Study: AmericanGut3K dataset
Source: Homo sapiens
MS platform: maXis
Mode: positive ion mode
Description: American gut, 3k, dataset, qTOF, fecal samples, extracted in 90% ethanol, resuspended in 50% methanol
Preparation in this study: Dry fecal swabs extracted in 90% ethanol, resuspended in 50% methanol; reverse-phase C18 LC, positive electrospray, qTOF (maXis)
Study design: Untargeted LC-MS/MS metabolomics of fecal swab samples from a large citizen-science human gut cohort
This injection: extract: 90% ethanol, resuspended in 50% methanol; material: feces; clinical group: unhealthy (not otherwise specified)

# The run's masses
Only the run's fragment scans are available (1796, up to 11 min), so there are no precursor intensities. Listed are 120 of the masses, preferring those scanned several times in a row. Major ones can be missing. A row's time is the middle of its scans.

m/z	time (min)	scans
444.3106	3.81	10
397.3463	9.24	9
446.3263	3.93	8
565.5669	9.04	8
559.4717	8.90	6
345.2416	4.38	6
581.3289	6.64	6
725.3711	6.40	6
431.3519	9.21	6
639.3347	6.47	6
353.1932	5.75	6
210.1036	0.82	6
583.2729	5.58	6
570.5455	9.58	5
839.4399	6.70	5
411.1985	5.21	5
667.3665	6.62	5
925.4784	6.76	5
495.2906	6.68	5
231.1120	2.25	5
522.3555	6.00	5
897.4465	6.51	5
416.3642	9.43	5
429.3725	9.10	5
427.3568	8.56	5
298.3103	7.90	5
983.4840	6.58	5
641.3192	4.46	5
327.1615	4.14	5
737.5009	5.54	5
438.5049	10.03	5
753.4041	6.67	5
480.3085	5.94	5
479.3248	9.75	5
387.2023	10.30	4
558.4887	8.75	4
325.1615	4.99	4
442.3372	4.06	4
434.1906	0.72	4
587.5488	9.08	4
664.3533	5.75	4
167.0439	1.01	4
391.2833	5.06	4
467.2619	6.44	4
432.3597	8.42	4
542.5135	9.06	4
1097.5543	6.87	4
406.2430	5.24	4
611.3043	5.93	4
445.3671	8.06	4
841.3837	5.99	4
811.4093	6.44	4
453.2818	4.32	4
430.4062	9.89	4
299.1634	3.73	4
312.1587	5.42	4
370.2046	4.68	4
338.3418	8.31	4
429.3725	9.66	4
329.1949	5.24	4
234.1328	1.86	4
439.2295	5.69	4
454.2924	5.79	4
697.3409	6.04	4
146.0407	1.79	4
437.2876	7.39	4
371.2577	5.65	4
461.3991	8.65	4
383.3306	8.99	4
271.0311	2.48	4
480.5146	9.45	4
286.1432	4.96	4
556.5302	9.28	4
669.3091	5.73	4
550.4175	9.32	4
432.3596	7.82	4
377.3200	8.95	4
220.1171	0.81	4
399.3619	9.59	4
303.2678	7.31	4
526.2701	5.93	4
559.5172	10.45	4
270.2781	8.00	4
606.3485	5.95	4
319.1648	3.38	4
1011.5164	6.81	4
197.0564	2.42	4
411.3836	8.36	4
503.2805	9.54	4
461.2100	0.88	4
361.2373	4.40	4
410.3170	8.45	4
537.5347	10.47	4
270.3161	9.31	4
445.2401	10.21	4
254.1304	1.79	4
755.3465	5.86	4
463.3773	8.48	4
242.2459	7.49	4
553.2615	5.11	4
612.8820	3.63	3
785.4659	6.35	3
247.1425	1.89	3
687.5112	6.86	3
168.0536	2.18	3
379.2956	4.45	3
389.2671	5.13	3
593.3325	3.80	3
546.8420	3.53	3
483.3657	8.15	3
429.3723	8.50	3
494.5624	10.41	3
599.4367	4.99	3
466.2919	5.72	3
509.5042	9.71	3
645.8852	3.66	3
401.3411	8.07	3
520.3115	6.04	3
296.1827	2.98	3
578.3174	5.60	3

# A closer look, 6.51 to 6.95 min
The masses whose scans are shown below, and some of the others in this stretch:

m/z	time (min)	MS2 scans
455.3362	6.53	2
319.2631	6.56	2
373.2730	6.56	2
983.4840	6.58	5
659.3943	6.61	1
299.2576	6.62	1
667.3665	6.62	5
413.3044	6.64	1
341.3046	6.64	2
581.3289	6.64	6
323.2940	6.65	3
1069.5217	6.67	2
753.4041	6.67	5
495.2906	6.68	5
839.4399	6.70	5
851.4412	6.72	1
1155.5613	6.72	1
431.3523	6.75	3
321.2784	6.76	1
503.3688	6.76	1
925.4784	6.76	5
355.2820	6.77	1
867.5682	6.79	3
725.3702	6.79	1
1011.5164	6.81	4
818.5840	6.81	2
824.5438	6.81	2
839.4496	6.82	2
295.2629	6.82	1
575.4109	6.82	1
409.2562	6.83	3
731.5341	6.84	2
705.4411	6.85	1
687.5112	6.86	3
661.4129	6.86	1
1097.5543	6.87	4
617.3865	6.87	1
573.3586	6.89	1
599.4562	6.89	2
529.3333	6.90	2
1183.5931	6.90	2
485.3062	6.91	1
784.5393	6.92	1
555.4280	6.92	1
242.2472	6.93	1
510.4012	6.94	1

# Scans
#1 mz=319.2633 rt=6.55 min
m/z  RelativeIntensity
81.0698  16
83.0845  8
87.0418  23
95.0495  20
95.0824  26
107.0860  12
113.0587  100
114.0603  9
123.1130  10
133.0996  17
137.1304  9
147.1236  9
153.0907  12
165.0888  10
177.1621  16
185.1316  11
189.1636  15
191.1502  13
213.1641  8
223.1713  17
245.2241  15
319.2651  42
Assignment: Ion formula C21H35O2+; adduct and structure open. Confidence 0.99.
Peak formulas, by exact mass: 81.0698: C6H9+; 83.0845: C6H11+; 95.0495: C6H7O+; 107.0860: C8H11+; 113.0587: C6H9O2+; 153.0907: C9H13O2+; 189.1636: C14H21+; 319.2651: precursor
Chance of each structure for C21H34O2 [M+H]+: 32% 3alpha-hydroxy-5alpha-pregnan-20-one, CC(=O)C1CCC2C3CCC4CC(O)CCC4(C)C3CCC12C; 6% CCOC(=O)C=C(CCC=C(C)CCC=C(C)C)C1CCCC1; 5% CCOC(=O)C=C(CC=C(C)C)CCC=C(C)CCC=C(C)C; 57% none of these

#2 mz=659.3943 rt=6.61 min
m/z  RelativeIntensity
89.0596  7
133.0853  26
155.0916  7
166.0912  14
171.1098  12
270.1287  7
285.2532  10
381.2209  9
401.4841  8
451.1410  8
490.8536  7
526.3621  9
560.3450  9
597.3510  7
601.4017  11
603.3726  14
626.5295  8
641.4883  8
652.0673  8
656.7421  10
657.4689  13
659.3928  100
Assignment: Fragments with one fitting formula: 155.0916 C6H11N4O+, 89.0596 C4H9O2+. Often a marker: 89.0596 (polyethylene glycol unit); isomers are possible.

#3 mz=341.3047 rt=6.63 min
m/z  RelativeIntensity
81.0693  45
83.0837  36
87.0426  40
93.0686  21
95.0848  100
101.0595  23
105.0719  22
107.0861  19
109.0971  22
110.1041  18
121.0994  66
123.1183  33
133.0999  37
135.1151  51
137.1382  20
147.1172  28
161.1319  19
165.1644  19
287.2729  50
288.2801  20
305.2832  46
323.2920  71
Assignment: C21H41O3+; most likely C21H40O3 as [M+H]+. No structure assigned. Confidence 0.95.
Peak formulas, by exact mass: 81.0693: C6H9+; 93.0686: C7H9+; 95.0848: C7H11+; 101.0595: C5H9O2+; 107.0861: C8H11+; 133.0999: C10H13+; 147.1172: C11H15+; 161.1319: C12H17+; 165.1644: C12H21+; 287.2729: C21H35+ (3 H2O lost); 288.2801: C21H36+•; 305.2832: C21H37O+ (2 H2O lost); 323.2920: C21H39O2+ (H2O lost)
Chance of each structure for C21H40O3 [M+H]+: 27% henicosa-12,15-diene-1,2,4-triol, CCCCCC=CCC=CCCCCCCCC(O)CC(O)CO; 5% henicosa-12,15-diene-1,2,3-triol, CCCCCC=CCC=CCCCCCCCCC(O)C(O)CO; 68% none of these

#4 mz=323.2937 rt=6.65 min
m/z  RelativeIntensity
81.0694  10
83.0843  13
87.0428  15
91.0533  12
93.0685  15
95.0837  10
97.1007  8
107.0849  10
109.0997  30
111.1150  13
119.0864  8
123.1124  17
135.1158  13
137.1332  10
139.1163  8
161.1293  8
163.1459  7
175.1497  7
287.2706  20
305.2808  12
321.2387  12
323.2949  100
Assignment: Elutes with scan 3, and together they fit one molecule, C21H40O3, as [M+H]+ there and [M+H-H2O]+ here. The ion is then C21H39O2+.

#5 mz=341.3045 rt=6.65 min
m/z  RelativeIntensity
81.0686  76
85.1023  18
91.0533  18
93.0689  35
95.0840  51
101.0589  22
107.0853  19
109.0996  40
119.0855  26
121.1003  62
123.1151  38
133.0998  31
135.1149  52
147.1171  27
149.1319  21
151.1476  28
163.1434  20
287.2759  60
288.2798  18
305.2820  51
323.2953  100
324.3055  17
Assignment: C21H41O3+; most likely C21H40O3 as [M+H]+. No structure assigned.

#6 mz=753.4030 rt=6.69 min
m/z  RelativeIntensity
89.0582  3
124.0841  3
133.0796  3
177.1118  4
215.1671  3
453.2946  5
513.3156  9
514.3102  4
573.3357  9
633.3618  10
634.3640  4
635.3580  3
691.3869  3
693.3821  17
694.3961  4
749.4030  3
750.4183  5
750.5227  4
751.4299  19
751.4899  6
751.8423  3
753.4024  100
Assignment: Mass differences fit C2H4O2 to 693.3821, C6H12O6 to 573.3357.

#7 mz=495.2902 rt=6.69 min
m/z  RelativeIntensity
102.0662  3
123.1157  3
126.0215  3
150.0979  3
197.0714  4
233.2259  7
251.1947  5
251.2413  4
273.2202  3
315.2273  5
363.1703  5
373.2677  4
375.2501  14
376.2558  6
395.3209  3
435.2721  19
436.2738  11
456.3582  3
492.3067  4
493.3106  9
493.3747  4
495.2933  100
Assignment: Ion formula C25H44NaO8+; adduct and structure open. A better scan would help confirm this.

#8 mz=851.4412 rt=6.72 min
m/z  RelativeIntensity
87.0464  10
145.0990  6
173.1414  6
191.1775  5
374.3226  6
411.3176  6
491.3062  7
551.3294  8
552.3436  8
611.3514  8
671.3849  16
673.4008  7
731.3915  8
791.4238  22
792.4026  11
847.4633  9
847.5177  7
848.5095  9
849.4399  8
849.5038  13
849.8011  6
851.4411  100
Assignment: Tentative composition C42H68NaO16+.

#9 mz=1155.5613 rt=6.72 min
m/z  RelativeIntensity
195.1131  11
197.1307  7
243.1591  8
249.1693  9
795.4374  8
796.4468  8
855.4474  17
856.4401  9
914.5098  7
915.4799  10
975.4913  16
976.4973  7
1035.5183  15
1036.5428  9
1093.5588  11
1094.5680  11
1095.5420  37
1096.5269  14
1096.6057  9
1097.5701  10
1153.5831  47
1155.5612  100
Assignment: Mass differences fit C2H4O2 to 1095.5420, C6H12O6 to 975.4913.

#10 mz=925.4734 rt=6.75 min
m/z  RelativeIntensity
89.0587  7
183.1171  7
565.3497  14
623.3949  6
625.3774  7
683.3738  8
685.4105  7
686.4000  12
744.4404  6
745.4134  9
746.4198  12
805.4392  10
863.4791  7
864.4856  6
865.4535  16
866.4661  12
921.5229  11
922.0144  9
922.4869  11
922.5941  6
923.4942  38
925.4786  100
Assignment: Tentative composition C45H74NaO18+. A better scan would help confirm this. Confidence 0.74.
Peak formulas, by exact mass: 89.0587: C4H9O2+; 183.1171: C14H15+; 565.3497: C33H50NaO6+; 683.3738: C37H56NaO10+; 686.4000: C37H59NaO10+•; 745.4134: C39H62NaO12+; 746.4198: C39H63NaO12+•; 805.4392: C43H65O14+; 863.4791: C44H72NaO15+ (CH2O3 lost); 864.4856: C44H73NaO15+•; 865.4535: C43H70NaO16+ (C2H4O2 lost); 925.4786: precursor

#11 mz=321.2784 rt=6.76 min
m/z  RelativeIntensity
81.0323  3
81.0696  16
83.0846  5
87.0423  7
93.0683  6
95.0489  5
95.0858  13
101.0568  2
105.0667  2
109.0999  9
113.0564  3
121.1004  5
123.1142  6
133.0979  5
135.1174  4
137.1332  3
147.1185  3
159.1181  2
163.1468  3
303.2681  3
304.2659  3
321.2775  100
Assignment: Ion formula C21H37O2+; adduct and structure open. A better scan would help confirm this. Confidence 0.95.
Peak formulas, by exact mass: 81.0323: C5H5O+; 81.0696: C6H9+; 83.0846: C6H11+; 95.0489: C6H7O+; 95.0858: C7H11+; 121.1004: C9H13+; 135.1174: C10H15+; 137.1332: C10H17+; 163.1468: C12H19+; 303.2681: C21H35O+ (H2O lost); 321.2775: precursor

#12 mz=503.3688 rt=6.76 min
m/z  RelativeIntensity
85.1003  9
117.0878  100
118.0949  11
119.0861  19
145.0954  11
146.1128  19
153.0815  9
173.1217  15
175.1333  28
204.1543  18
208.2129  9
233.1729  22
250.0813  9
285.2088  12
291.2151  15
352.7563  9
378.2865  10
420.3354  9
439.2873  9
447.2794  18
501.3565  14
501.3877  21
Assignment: Fragments with one fitting formula: 119.0861 C9H11+, 85.1003 C6H13+.

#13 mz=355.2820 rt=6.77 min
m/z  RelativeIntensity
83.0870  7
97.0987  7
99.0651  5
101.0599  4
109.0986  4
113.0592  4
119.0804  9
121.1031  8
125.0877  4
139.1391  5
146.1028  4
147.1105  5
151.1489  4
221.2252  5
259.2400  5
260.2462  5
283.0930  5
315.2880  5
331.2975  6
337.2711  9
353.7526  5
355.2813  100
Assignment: Tentative composition C21H39O4+. A better scan would help confirm this.

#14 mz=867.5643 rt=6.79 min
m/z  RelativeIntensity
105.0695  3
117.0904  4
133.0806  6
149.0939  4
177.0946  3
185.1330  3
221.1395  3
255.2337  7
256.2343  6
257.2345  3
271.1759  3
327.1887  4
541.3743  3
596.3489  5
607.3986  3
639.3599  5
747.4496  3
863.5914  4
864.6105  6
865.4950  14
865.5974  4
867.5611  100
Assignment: Tentative composition C42H84NaO16+. Another ion of the same compound would help confirm this.

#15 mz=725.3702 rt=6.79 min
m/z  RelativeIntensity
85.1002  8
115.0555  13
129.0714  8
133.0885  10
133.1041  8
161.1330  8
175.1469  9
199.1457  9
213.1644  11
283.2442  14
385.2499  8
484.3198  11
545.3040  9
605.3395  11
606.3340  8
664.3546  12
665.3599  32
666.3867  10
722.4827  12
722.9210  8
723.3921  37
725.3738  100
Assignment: Tentative composition C35H58NaO14+. A better scan would help confirm this.

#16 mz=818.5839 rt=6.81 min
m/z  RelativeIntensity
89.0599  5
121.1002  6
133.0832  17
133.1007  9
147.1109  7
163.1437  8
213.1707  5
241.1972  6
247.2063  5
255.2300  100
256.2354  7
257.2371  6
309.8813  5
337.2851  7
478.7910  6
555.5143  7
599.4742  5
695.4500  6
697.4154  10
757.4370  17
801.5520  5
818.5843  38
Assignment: Likely CCCCCCCCCCCCCC(=O)OCCOCCOCCOCCOCCOCCOCCOCCOCCOCCOCCOCCOCCO or a close isomer (C40H80O15, [M+NH4]+). Confidence 0.71. Class: Fatty Acyls. A better scan would help confirm this.
Peak formulas, by exact mass: 89.0599: C4H9O2+; 121.1002: C9H13+; 133.1007: C10H13+; 247.2063: C17H27O+; 255.2300: C16H31O2+; 801.5520: C40H81O15+ (NH3 lost); 818.5843: precursor

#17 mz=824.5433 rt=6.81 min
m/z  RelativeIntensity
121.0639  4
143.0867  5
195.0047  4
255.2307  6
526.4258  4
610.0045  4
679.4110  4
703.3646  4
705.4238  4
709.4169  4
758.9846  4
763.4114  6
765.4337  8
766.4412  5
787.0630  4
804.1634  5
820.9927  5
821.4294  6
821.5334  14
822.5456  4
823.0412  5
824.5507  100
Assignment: No confident match or formula.

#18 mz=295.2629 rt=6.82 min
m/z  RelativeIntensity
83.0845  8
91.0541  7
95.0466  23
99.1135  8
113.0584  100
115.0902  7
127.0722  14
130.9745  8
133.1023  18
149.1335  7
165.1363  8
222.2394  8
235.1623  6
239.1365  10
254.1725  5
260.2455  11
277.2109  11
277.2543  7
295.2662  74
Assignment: Fragments with one fitting formula: 91.0541 C7H7+, 83.0845 C6H11+.

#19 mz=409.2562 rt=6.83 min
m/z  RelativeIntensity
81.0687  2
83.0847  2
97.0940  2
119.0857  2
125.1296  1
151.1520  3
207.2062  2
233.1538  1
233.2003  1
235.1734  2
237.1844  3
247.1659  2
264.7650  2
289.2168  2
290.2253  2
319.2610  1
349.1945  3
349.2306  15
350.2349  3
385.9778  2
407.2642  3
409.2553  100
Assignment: Tentative composition C21H38NaO6+.

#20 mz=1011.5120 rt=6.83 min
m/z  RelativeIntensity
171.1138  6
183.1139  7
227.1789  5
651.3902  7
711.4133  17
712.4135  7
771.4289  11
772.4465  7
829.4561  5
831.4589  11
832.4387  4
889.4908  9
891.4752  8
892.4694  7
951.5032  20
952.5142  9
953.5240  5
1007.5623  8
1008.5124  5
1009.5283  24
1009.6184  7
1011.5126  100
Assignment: Tentative composition C49H80NaO20+. A better scan would help confirm this. Confidence 0.76.
Peak formulas, by exact mass: 227.1789: C17H23+; 712.4135: C39H61NaO10+•; 892.4694: C43H72O19+•; 1011.5126: precursor

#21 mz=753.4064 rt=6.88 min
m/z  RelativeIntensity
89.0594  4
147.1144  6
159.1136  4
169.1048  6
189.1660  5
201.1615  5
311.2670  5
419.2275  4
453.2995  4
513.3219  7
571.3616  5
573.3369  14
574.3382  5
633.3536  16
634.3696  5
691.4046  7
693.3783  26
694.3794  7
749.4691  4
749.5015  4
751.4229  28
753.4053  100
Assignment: Fragments with one fitting formula: 89.0594 C4H9O2+.

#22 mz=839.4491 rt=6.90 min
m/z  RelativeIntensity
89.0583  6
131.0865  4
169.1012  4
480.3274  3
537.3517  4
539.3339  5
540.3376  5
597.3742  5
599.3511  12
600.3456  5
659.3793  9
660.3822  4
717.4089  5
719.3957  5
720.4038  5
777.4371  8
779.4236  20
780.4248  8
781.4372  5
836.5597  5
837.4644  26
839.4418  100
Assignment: Mass differences fit C2H4O2 to 779.4236. Fragments with one fitting formula: 169.1012 C13H13+.

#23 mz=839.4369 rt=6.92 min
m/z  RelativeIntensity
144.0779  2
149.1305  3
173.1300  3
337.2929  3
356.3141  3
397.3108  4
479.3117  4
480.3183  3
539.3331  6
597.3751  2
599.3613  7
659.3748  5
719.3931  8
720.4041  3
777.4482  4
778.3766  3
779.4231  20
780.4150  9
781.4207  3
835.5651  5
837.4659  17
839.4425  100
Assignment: Tentative composition C41H68NaO16+. A better scan would help confirm this. Confidence 0.70.
Peak formulas, by exact mass: 397.3108: C27H41O2+; 479.3117: C29H44NaO4+; 480.3183: C29H45NaO4+•; 539.3331: C31H48NaO6+; 597.3751: C34H54NaO7+; 599.3613: C28H55O13+; 659.3748: C35H56NaO10+; 719.3931: C37H60NaO12+; 779.4231: C41H63O14+; 839.4425: precursor

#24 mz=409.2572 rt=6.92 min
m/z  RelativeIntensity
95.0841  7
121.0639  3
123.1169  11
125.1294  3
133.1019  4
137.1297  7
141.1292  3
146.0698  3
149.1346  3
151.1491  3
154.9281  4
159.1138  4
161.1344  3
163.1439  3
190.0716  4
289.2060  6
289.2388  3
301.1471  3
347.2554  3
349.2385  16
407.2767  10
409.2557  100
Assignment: Tentative composition C23H37O6+.

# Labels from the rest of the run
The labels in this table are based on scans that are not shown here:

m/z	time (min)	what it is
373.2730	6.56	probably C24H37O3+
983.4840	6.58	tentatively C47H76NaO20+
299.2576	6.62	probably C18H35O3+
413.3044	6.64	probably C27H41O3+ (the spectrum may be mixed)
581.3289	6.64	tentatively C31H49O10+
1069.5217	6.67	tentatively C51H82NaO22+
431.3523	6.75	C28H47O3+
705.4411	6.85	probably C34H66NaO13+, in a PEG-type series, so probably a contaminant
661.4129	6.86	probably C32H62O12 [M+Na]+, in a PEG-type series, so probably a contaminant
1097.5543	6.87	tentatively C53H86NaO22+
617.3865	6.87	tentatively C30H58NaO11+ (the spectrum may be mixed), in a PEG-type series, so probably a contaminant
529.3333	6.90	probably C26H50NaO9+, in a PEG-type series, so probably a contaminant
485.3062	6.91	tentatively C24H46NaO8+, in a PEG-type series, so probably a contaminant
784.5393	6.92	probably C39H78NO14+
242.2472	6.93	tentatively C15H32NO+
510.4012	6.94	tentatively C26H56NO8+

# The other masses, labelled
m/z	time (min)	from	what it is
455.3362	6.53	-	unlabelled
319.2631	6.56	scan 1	C21H35O2+
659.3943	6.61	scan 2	unlabelled
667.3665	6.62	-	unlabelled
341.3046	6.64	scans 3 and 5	probably C21H40O3 [M+H]+
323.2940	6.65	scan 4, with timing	probably [M+H-H2O]+ of the molecule that gives 341.3046 (C21H40O3)
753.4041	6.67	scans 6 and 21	unlabelled
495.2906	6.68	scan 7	probably C25H44NaO8+
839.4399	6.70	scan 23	tentatively C41H68NaO16+
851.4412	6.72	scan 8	tentatively C42H68NaO16+
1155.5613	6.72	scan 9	unlabelled
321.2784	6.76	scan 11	probably C21H37O2+
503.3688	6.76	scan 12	unlabelled
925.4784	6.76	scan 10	tentatively C45H74NaO18+
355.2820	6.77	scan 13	tentatively C21H39O4+
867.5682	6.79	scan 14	tentatively C42H84NaO16+
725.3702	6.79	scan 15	tentatively C35H58NaO14+
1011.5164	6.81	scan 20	tentatively C49H80NaO20+
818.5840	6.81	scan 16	likely CCCCCCCCCCCCCC(=O)OCCOCCOCCOCCOCCOCCOCCOCCOCCOCCOCCOCCOCCO or an isomer, C40H80O15 [M+NH4]+, usually a lab contaminant
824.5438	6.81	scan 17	unlabelled
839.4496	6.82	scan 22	unlabelled
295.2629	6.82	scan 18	unlabelled
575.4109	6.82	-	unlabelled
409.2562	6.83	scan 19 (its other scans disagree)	tentatively C21H38NaO6+
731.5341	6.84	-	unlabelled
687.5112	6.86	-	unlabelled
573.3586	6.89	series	likely a PEG-type polymer or detergent, in a series with steps of C2H4O
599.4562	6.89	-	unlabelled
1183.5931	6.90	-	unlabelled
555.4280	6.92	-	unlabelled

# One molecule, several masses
- At 6.64 min, 2 masses probably come from one molecule, C21H40O3: 341.3046 [M+H]+ and 323.2940 [M+H-H2O]+.